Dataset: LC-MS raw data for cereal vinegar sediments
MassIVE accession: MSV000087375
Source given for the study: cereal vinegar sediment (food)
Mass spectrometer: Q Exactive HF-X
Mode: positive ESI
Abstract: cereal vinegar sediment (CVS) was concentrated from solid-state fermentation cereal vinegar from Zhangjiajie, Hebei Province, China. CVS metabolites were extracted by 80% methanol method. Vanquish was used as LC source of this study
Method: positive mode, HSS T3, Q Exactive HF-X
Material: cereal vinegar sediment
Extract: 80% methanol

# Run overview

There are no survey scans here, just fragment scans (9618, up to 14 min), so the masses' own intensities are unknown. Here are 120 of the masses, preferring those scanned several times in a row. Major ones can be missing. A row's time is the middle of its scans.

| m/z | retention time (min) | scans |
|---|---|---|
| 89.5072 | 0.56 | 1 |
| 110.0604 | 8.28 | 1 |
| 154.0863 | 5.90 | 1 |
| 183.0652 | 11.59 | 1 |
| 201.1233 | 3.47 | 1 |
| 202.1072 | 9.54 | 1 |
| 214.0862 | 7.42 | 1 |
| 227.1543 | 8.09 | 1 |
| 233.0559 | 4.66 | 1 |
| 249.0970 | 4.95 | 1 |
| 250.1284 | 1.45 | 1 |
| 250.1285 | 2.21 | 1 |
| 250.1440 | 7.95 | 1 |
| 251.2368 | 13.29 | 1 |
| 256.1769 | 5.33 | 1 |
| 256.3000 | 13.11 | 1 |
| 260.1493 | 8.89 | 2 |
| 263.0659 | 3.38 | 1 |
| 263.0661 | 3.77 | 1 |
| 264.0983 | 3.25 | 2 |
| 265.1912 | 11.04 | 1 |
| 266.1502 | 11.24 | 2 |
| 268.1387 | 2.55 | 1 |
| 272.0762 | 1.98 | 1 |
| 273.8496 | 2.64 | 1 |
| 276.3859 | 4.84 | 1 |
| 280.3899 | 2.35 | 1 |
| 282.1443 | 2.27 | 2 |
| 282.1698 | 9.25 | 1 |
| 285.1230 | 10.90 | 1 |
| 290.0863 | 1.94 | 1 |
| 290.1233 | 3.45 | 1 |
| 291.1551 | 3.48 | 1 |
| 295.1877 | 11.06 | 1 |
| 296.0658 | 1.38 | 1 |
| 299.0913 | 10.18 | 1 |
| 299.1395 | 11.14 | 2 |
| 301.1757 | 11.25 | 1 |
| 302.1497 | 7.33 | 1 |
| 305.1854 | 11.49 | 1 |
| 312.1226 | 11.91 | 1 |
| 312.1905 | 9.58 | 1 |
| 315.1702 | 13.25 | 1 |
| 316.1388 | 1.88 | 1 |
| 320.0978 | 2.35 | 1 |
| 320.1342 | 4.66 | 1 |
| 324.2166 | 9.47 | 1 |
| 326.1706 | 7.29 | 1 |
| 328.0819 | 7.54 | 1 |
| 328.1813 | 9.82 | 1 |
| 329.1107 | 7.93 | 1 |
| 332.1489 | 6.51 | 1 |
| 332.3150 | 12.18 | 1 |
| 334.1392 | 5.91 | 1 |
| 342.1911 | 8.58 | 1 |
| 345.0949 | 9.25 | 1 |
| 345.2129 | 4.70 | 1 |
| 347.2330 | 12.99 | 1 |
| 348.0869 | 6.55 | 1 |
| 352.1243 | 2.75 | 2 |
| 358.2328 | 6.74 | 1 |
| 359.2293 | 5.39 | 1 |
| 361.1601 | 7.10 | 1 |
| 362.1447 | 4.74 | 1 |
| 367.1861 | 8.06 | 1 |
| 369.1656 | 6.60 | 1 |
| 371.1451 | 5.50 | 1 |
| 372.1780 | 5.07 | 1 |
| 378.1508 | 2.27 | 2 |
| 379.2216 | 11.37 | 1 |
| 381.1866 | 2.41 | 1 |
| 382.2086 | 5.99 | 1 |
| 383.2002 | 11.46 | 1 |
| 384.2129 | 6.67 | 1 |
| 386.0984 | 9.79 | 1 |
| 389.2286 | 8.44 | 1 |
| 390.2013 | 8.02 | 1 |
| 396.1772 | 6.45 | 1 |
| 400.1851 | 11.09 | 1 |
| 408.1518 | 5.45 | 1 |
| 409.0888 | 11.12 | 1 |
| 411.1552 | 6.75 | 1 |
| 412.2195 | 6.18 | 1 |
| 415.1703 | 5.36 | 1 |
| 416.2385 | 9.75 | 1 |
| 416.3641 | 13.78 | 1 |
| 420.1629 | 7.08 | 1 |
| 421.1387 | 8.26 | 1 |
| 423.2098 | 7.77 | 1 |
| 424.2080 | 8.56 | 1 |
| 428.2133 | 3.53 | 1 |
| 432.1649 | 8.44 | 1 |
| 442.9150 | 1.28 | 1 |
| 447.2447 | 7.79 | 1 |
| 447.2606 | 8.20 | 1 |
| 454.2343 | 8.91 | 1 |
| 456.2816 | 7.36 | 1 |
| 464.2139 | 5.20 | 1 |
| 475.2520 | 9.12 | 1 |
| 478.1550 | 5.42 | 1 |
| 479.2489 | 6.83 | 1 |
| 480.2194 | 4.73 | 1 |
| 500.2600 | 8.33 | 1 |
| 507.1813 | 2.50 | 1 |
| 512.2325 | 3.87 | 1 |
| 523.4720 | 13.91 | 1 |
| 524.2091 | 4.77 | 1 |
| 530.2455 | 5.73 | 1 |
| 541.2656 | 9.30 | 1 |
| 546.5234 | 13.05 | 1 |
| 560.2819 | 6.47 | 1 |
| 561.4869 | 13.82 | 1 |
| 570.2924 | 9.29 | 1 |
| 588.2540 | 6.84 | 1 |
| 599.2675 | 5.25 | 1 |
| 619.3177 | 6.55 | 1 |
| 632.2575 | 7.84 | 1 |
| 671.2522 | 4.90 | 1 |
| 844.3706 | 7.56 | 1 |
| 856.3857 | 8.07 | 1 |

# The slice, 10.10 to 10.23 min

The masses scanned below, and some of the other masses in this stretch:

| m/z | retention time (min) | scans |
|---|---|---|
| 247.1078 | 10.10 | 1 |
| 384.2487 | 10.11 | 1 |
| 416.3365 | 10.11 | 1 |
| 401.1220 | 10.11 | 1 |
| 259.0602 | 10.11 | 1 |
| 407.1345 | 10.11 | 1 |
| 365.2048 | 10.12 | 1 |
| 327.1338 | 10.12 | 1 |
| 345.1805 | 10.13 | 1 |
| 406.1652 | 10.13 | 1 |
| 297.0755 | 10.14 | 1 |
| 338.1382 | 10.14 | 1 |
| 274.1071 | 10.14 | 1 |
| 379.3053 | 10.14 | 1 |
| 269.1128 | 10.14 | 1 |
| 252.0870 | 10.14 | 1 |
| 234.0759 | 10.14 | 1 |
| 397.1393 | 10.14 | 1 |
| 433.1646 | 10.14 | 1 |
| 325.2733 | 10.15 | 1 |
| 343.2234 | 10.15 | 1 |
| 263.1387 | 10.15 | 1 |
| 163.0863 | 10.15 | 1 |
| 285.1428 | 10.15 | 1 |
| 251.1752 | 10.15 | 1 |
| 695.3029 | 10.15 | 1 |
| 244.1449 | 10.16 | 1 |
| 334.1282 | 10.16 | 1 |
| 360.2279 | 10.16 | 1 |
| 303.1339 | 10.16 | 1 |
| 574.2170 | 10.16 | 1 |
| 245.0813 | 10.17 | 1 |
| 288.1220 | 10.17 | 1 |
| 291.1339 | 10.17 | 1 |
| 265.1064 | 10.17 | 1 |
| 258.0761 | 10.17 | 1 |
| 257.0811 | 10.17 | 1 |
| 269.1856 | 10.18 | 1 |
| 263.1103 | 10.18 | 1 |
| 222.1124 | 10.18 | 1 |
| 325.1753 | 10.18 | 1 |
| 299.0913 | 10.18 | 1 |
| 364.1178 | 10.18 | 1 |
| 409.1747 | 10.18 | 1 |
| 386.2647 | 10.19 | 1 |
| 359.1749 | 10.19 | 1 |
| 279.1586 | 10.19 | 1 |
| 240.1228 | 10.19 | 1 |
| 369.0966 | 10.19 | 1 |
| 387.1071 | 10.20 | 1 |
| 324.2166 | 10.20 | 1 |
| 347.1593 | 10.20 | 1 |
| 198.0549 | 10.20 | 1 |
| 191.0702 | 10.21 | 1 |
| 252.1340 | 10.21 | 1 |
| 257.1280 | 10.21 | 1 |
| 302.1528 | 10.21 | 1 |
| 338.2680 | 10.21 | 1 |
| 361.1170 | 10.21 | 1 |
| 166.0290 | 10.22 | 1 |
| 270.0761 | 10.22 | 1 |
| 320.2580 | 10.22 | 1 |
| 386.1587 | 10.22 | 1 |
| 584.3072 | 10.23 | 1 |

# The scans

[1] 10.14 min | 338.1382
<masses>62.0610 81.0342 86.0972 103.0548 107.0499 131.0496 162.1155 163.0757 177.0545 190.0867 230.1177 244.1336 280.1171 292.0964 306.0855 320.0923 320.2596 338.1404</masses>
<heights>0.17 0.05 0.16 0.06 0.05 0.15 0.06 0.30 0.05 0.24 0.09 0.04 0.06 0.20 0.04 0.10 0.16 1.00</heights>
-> By mass alone: 107.0499 C7H7O+, 103.0548 C8H7+, 86.0972 C5H12N+, 81.0342 C5H5O+, 62.0610 C2H8NO+. Ranked ion formulas (unconfirmed): C12H24N3O6S+ 0.09.

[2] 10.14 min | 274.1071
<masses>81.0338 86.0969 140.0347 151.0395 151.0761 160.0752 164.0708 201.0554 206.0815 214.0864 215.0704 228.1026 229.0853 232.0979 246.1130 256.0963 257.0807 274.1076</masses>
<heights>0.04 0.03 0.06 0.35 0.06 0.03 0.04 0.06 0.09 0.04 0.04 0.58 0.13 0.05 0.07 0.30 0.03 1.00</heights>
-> Ion C15H16NO4+, likely [M+H]+ of C15H15NO4; structure open. Confidence 0.82.
Peaks:
m/z 81.0338 C5H5O+ loss of C10H11NO3
m/z 140.0347 C6H6NO3+ loss of C9H10O
m/z 151.0395 C8H7O3+ loss of C7H9NO
m/z 151.0761 C9H11O2+ loss of C6H5NO2
m/z 164.0708 C9H10NO2+ loss of C6H6O2
m/z 201.0554 C12H9O3+ loss of C3H7NO
m/z 206.0815 C11H12NO3+ loss of C4H4O
m/z 214.0864 C13H12NO2+ loss of C2H4O2
m/z 215.0704 C13H11O3+ loss of C2H5NO
m/z 228.1026 C14H14NO2+ loss of CH2O2
m/z 232.0979 C13H14NO3+ loss of C2H2O
m/z 246.1130 C14H16NO3+ loss of CO
m/z 274.1076 C15H16NO4+ precursor

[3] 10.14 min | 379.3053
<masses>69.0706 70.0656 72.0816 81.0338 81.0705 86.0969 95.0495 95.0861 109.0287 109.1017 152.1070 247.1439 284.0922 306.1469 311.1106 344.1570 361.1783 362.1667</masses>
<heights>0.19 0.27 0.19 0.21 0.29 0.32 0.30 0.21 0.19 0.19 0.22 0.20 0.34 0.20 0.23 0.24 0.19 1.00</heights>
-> By mass alone: 109.1017 C8H13+, 109.0287 C6H5O2+, 95.0861 C7H11+, 95.0495 C6H7O+, 86.0969 C5H12N+, 81.0705 C6H9+, 81.0338 C5H5O+, 72.0816 C4H10N+, 70.0656 C4H8N+, 69.0706 C5H9+.

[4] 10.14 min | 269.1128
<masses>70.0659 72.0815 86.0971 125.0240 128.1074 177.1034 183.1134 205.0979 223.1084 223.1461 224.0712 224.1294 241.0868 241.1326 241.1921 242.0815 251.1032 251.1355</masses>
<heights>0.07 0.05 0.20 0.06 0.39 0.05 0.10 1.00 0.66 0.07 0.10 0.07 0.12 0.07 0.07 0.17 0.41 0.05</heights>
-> The ion is C12H17N2O5+. Confidence 0.99.
Peaks:
m/z 70.0659 C4H8N+ loss of C8H9NO5
m/z 72.0815 C4H10N+ loss of C8H7NO5
m/z 86.0971 C5H12N+ loss of C7H5NO5
m/z 125.0240 C6H5O3+ loss of C6H12N2O2
m/z 128.1074 C7H14NO+ loss of C5H3NO4
m/z 177.1034 C10H13N2O+ loss of C2H4O4
m/z 183.1134 C9H15N2O2+ loss of C3H2O3
m/z 205.0979 C11H13N2O2+ loss of CH2O2 + H2O
m/z 223.1084 C11H15N2O3+ loss of CH2O2
m/z 251.1032 C12H15N2O4+ loss of H2O

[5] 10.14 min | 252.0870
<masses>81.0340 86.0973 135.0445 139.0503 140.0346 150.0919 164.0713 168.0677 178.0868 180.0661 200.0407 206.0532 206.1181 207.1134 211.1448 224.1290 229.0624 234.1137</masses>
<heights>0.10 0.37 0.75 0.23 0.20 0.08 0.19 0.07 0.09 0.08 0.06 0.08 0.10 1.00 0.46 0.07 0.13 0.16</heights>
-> Ion C12H14NO5+, likely [M+H]+ of C12H13NO5; structure open.

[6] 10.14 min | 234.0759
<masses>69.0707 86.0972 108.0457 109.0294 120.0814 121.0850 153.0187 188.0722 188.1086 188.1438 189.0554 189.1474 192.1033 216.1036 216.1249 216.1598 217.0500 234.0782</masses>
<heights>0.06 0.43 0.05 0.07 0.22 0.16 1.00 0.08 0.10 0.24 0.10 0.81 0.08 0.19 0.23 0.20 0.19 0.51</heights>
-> Best ion formula, uncertain: C12H12NO4+.

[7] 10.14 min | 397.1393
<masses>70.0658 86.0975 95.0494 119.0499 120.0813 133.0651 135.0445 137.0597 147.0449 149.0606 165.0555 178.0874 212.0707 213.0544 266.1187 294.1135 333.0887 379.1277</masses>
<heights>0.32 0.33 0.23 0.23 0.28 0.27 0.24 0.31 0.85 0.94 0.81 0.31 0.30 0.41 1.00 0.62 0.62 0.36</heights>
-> By mass alone: 120.0813 C8H10N+, 95.0494 C6H7O+, 70.0658 C4H8N+.

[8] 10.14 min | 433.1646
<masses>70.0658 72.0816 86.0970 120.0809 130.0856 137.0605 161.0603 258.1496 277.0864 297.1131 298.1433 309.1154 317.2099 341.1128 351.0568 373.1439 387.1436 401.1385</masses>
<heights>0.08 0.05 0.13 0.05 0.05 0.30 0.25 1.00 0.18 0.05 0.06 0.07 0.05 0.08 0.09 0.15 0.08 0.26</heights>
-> By mass alone: 137.0605 C8H9O2+, 120.0809 C8H10N+, 86.0970 C5H12N+, 70.0658 C4H8N+.

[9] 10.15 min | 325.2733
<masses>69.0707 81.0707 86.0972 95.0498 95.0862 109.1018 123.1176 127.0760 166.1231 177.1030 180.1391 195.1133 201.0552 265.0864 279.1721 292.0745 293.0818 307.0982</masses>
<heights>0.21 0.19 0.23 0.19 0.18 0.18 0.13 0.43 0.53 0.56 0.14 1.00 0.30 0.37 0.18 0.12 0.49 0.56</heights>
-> By mass alone: 127.0760 C7H11O2+, 123.1176 C9H15+, 109.1018 C8H13+, 95.0862 C7H11+, 95.0498 C6H7O+, 86.0972 C5H12N+, 81.0707 C6H9+, 69.0707 C5H9+.

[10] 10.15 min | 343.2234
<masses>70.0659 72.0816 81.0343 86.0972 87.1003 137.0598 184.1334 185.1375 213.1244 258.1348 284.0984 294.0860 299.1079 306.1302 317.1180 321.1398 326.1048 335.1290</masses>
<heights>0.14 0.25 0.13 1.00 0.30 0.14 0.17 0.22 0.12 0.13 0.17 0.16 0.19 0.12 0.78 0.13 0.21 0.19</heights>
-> Best ion formula, uncertain: C17H31N2O5+. A better scan would help confirm this. Some main peaks are unassigned, so the spectrum may be mixed.

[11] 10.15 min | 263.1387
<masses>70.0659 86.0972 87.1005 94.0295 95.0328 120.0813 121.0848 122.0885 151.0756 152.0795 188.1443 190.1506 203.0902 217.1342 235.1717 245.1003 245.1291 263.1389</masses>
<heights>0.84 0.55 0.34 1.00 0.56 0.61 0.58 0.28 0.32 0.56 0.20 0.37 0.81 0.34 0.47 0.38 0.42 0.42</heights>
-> The ion is C14H19N2O3+.

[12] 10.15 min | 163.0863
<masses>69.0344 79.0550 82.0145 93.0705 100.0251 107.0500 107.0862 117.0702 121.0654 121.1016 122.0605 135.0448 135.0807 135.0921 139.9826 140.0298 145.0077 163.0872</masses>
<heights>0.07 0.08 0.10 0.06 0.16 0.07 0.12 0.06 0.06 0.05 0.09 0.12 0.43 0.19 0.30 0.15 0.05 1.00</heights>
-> Best ion formula, uncertain: C9H11N2O+.

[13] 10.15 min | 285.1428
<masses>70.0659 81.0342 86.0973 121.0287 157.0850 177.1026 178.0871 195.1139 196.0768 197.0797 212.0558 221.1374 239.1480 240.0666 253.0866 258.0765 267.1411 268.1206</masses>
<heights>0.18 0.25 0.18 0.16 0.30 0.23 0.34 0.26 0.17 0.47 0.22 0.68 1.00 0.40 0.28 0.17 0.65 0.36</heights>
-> Best ion formula, uncertain: C16H18N3O2+. What was isolated is the M+1 isotope of that ion.

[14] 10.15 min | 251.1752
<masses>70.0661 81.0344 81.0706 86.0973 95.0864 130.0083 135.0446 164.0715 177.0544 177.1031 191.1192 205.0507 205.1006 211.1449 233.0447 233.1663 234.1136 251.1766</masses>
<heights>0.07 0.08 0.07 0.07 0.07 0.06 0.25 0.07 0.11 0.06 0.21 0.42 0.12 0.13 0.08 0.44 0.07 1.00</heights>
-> Best ion formula, uncertain: C14H23N2O2+. This spectrum alone may not be enough to confirm it. Confidence 0.67.
Peaks:
m/z 70.0661 C4H8N+ loss of C10H15NO2
m/z 81.0344 C5H5O+ loss of C9H18N2O
m/z 81.0706 C6H9+ loss of C8H14N2O2
m/z 86.0973 C5H12N+ loss of C9H11NO2
m/z 95.0864 C7H11+ loss of C7H12N2O2
m/z 135.0446 C8H7O2+ loss of C6H16N2
m/z 164.0715 C9H10NO2+ loss of C5H13N
m/z 177.1031 C10H13N2O+ loss of C4H10O
m/z 191.1192 C11H15N2O+ loss of C3H8O
m/z 211.1449 C11H19N2O2+ loss of C3H4
m/z 233.1663 C14H21N2O+ loss of H2O
m/z 251.1766 C14H23N2O2+ precursor

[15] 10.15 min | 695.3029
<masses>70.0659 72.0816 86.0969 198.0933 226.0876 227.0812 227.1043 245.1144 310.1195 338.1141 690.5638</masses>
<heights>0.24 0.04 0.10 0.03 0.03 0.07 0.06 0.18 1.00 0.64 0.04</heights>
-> By mass alone: 86.0969 C5H12N+, 70.0659 C4H8N+.

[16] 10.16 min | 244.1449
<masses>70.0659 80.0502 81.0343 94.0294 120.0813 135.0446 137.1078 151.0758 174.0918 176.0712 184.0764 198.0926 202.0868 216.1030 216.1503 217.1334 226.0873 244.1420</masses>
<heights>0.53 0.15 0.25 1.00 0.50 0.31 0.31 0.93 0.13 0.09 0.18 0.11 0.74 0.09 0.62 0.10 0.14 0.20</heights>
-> Precursor loses CO to 216.1503. By mass alone: 137.1078 C8H13N2+, 120.0813 C8H10N+, 94.0294 C5H4NO+, 81.0343 C5H5O+, 80.0502 C5H6N+, 70.0659 C4H8N+.

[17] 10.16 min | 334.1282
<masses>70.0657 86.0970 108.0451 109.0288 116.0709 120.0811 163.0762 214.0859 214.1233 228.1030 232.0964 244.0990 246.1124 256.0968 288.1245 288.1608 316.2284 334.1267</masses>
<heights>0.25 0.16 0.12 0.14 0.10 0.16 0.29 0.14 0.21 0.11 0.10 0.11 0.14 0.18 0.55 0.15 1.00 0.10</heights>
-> Best ion formula, uncertain: C17H20NO6+. Confidence 0.85.
Peaks:
m/z 70.0657 C4H8N+
m/z 86.0970 C5H12N+
m/z 108.0451 C6H6NO+
m/z 109.0288 C6H5O2+
m/z 116.0709 C5H10NO2+
m/z 120.0811 C8H10N+
m/z 163.0762 C10H11O2+ loss of C7H9NO4
m/z 214.1233 C14H16NO+ loss of C3H4O5
m/z 228.1030 C14H14NO2+ loss of C3H6O4
m/z 288.1245 C16H18NO4+ loss of CH2O2
m/z 334.1267 C17H20NO6+ precursor

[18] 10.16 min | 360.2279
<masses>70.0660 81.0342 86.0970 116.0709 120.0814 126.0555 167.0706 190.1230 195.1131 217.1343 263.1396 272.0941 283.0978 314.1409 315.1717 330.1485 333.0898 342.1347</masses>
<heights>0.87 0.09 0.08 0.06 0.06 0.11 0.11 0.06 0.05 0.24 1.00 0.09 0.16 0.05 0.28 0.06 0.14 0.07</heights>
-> Likely metal adduct ion. Confidence 0.51.

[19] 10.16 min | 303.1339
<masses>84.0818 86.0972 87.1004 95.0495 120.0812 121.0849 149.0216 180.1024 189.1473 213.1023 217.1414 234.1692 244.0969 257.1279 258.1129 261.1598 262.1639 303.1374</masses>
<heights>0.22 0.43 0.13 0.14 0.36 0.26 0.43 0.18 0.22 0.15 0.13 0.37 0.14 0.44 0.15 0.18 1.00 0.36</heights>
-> The ion is C16H19N2O4+. A better scan would help confirm this.

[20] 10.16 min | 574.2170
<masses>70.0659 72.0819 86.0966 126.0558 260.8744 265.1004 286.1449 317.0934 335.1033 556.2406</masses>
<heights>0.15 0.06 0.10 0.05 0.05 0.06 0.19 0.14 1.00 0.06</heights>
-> By mass alone: 126.0558 C6H8NO2+, 86.0966 C5H12N+, 70.0659 C4H8N+. Ranked ion formulas (unconfirmed): C27H38NNaO9P+ 0.23.

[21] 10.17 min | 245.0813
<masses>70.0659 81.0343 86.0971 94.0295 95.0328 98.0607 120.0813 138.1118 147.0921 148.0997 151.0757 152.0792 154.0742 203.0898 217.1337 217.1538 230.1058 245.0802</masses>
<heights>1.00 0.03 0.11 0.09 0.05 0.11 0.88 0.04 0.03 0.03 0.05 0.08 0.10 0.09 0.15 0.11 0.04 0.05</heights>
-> By mass alone: 98.0607 C5H8NO+, 94.0295 C5H4NO+, 86.0971 C5H12N+, 70.0659 C4H8N+.

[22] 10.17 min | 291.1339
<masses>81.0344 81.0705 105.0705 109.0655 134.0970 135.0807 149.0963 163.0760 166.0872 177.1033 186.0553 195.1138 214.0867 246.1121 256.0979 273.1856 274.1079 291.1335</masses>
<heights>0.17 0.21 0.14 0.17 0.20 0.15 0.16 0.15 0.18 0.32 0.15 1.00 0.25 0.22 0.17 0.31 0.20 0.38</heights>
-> The ion is C15H19N2O4+. Confidence 0.99.
Peaks:
m/z 81.0344 C5H5O+
m/z 81.0705 C6H9+
m/z 105.0705 C8H9+ loss of C7H10N2O4
m/z 109.0655 C7H9O+ loss of C8H10N2O3
m/z 134.0970 C9H12N+ loss of C6H7NO4
m/z 135.0807 C9H11O+ loss of C6H8N2O3
m/z 149.0963 C10H13O+ loss of C5H6N2O3
m/z 163.0760 C10H11O2+ loss of C5H8N2O2
m/z 166.0872 C9H12NO2+ loss of C6H7NO2
m/z 177.1033 C10H13N2O+ loss of C5H6O3
m/z 186.0553 C11H8NO2+ loss of C4H11NO2
m/z 195.1138 C10H15N2O2+ loss of C5H4O2
m/z 214.0867 C13H12NO2+ loss of C2H7NO2
m/z 256.0979 C15H14NO3+ loss of H2O + NH3
m/z 274.1079 C15H16NO4+ loss of NH3
m/z 291.1335 C15H19N2O4+ precursor

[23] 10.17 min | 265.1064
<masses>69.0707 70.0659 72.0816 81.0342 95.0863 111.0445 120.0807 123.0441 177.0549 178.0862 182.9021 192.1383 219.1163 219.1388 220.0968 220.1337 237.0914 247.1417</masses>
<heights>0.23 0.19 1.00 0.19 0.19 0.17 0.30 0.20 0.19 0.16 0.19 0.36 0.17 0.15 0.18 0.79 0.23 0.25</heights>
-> By mass alone: 111.0445 C6H7O2+, 95.0863 C7H11+, 81.0342 C5H5O+, 72.0816 C4H10N+, 70.0659 C4H8N+, 69.0707 C5H9+.

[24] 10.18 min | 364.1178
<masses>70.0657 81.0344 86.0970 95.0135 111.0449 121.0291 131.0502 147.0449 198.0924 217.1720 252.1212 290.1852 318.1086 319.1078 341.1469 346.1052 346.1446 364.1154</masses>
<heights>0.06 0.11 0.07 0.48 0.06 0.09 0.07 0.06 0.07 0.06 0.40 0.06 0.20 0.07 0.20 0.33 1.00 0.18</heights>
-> By mass alone: 111.0449 C6H7O2+, 95.0135 C5H3O2+, 86.0970 C5H12N+, 81.0344 C5H5O+, 70.0657 C4H8N+.

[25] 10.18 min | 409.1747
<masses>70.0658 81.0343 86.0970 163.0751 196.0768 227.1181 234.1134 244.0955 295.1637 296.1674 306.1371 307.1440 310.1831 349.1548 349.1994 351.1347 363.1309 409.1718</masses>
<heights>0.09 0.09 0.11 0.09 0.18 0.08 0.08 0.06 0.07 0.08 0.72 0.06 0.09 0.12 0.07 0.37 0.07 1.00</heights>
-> Precursor loses C2H4O2 to 349.1548. By mass alone: 86.0970 C5H12N+, 81.0343 C5H5O+, 70.0658 C4H8N+.

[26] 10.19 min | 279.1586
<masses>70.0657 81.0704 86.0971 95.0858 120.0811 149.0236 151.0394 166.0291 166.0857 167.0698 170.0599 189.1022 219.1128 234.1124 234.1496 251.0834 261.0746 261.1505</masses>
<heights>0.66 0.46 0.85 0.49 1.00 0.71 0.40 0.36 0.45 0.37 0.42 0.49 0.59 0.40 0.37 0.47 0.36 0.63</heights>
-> Precursor loses H2O to 261.1505. By mass alone: 120.0811 C8H10N+, 95.0858 C7H11+, 86.0971 C5H12N+, 81.0704 C6H9+, 70.0657 C4H8N+.

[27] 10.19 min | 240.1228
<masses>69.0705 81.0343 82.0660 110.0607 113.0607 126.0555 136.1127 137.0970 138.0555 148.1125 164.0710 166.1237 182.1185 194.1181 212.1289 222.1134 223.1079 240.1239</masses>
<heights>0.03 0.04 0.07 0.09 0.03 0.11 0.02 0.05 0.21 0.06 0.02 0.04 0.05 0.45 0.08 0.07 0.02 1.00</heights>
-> Ion C12H18NO4+, likely [M+H]+ of C12H17NO4; structure open. Confidence 0.91.
Peaks:
m/z 69.0705 C5H9+ loss of C7H9NO4
m/z 81.0343 C5H5O+ loss of C7H13NO3
m/z 82.0660 C5H8N+ loss of C7H10O4
m/z 110.0607 C6H8NO+ loss of C6H10O3
m/z 113.0607 C6H9O2+ loss of C6H9NO2
m/z 126.0555 C6H8NO2+ loss of C6H10O2
m/z 136.1127 C9H14N+ loss of C3H4O4
m/z 137.0970 C9H13O+ loss of C3H5NO3
m/z 138.0555 C7H8NO2+ loss of C5H10O2
m/z 148.1125 C10H14N+ loss of C2H4O4
m/z 164.0710 C9H10NO2+ loss of C3H8O2
m/z 166.1237 C10H16NO+ loss of C2H2O3
m/z 182.1185 C10H16NO2+ loss of C2H2O2
m/z 194.1181 C11H16NO2+ loss of CH2O2
m/z 212.1289 C11H18NO3+ loss of CO
m/z 222.1134 C12H16NO3+ loss of H2O
m/z 240.1239 C12H18NO4+ precursor

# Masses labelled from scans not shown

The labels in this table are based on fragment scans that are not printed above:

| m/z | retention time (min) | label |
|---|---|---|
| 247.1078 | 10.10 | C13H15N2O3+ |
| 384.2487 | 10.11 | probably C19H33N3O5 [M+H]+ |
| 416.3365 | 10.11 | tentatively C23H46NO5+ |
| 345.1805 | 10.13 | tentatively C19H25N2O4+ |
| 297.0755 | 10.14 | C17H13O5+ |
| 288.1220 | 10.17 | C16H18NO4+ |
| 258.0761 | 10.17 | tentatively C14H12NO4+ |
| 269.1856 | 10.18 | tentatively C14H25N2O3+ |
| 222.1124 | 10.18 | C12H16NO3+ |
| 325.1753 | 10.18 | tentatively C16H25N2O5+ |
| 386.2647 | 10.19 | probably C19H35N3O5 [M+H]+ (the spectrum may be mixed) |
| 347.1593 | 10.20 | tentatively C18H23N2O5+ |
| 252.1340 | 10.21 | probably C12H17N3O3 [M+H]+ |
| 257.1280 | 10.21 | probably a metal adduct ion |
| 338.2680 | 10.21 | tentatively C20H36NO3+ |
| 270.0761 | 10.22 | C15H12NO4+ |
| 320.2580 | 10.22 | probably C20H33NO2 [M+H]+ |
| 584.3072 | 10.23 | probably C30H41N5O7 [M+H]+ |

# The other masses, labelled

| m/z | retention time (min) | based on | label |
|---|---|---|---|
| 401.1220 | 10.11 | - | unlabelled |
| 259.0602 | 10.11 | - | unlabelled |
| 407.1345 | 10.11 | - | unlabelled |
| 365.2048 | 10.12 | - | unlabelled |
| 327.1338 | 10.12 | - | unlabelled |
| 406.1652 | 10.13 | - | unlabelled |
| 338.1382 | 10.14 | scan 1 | unlabelled |
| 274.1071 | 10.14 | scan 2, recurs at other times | probably C15H15NO4 [M+H]+ (perhaps background, or a peak's tail) |
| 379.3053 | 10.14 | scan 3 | unlabelled |
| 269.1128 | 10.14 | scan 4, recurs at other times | C12H17N2O5+ (perhaps background, or a peak's tail) |
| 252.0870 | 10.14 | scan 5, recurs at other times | probably C12H13NO5 [M+H]+ (perhaps background, or a peak's tail) |
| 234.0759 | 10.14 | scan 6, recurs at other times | tentatively C12H12NO4+ (perhaps background, or a peak's tail) |
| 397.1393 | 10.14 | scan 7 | unlabelled |
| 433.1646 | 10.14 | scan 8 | unlabelled |
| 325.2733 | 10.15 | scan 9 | unlabelled |
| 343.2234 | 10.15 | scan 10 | tentatively C17H31N2O5+ (the spectrum may be mixed) |
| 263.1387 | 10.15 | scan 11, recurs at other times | probably C14H19N2O3+ (perhaps background, or a peak's tail) |
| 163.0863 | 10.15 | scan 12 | tentatively C9H11N2O+ |
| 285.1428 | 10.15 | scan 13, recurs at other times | perhaps an isotope peak of C16H18N3O2+ (perhaps background, or a peak's tail) |
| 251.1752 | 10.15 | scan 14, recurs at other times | tentatively C14H23N2O2+ (perhaps background, or a peak's tail) |
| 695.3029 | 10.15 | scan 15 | unlabelled |
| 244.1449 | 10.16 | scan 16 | unlabelled |
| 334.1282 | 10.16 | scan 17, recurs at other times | tentatively C17H20NO6+ (perhaps background, or a peak's tail) |
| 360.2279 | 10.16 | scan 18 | probably a metal adduct ion |
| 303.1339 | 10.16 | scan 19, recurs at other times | probably C16H19N2O4+ (perhaps background, or a peak's tail) |
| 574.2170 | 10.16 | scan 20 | unlabelled |
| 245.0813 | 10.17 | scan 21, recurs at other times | unlabelled (perhaps background, or a peak's tail) |
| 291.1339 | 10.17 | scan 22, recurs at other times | C15H19N2O4+ (perhaps background, or a peak's tail) |
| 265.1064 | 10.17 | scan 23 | unlabelled |
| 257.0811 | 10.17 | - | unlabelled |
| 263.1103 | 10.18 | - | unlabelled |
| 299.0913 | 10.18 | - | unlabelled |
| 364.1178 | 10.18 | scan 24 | unlabelled |
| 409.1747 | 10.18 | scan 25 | unlabelled |
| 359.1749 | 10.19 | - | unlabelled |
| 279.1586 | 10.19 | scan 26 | unlabelled |
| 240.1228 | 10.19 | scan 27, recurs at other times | probably C12H17NO4 [M+H]+ (perhaps background, or a peak's tail) |
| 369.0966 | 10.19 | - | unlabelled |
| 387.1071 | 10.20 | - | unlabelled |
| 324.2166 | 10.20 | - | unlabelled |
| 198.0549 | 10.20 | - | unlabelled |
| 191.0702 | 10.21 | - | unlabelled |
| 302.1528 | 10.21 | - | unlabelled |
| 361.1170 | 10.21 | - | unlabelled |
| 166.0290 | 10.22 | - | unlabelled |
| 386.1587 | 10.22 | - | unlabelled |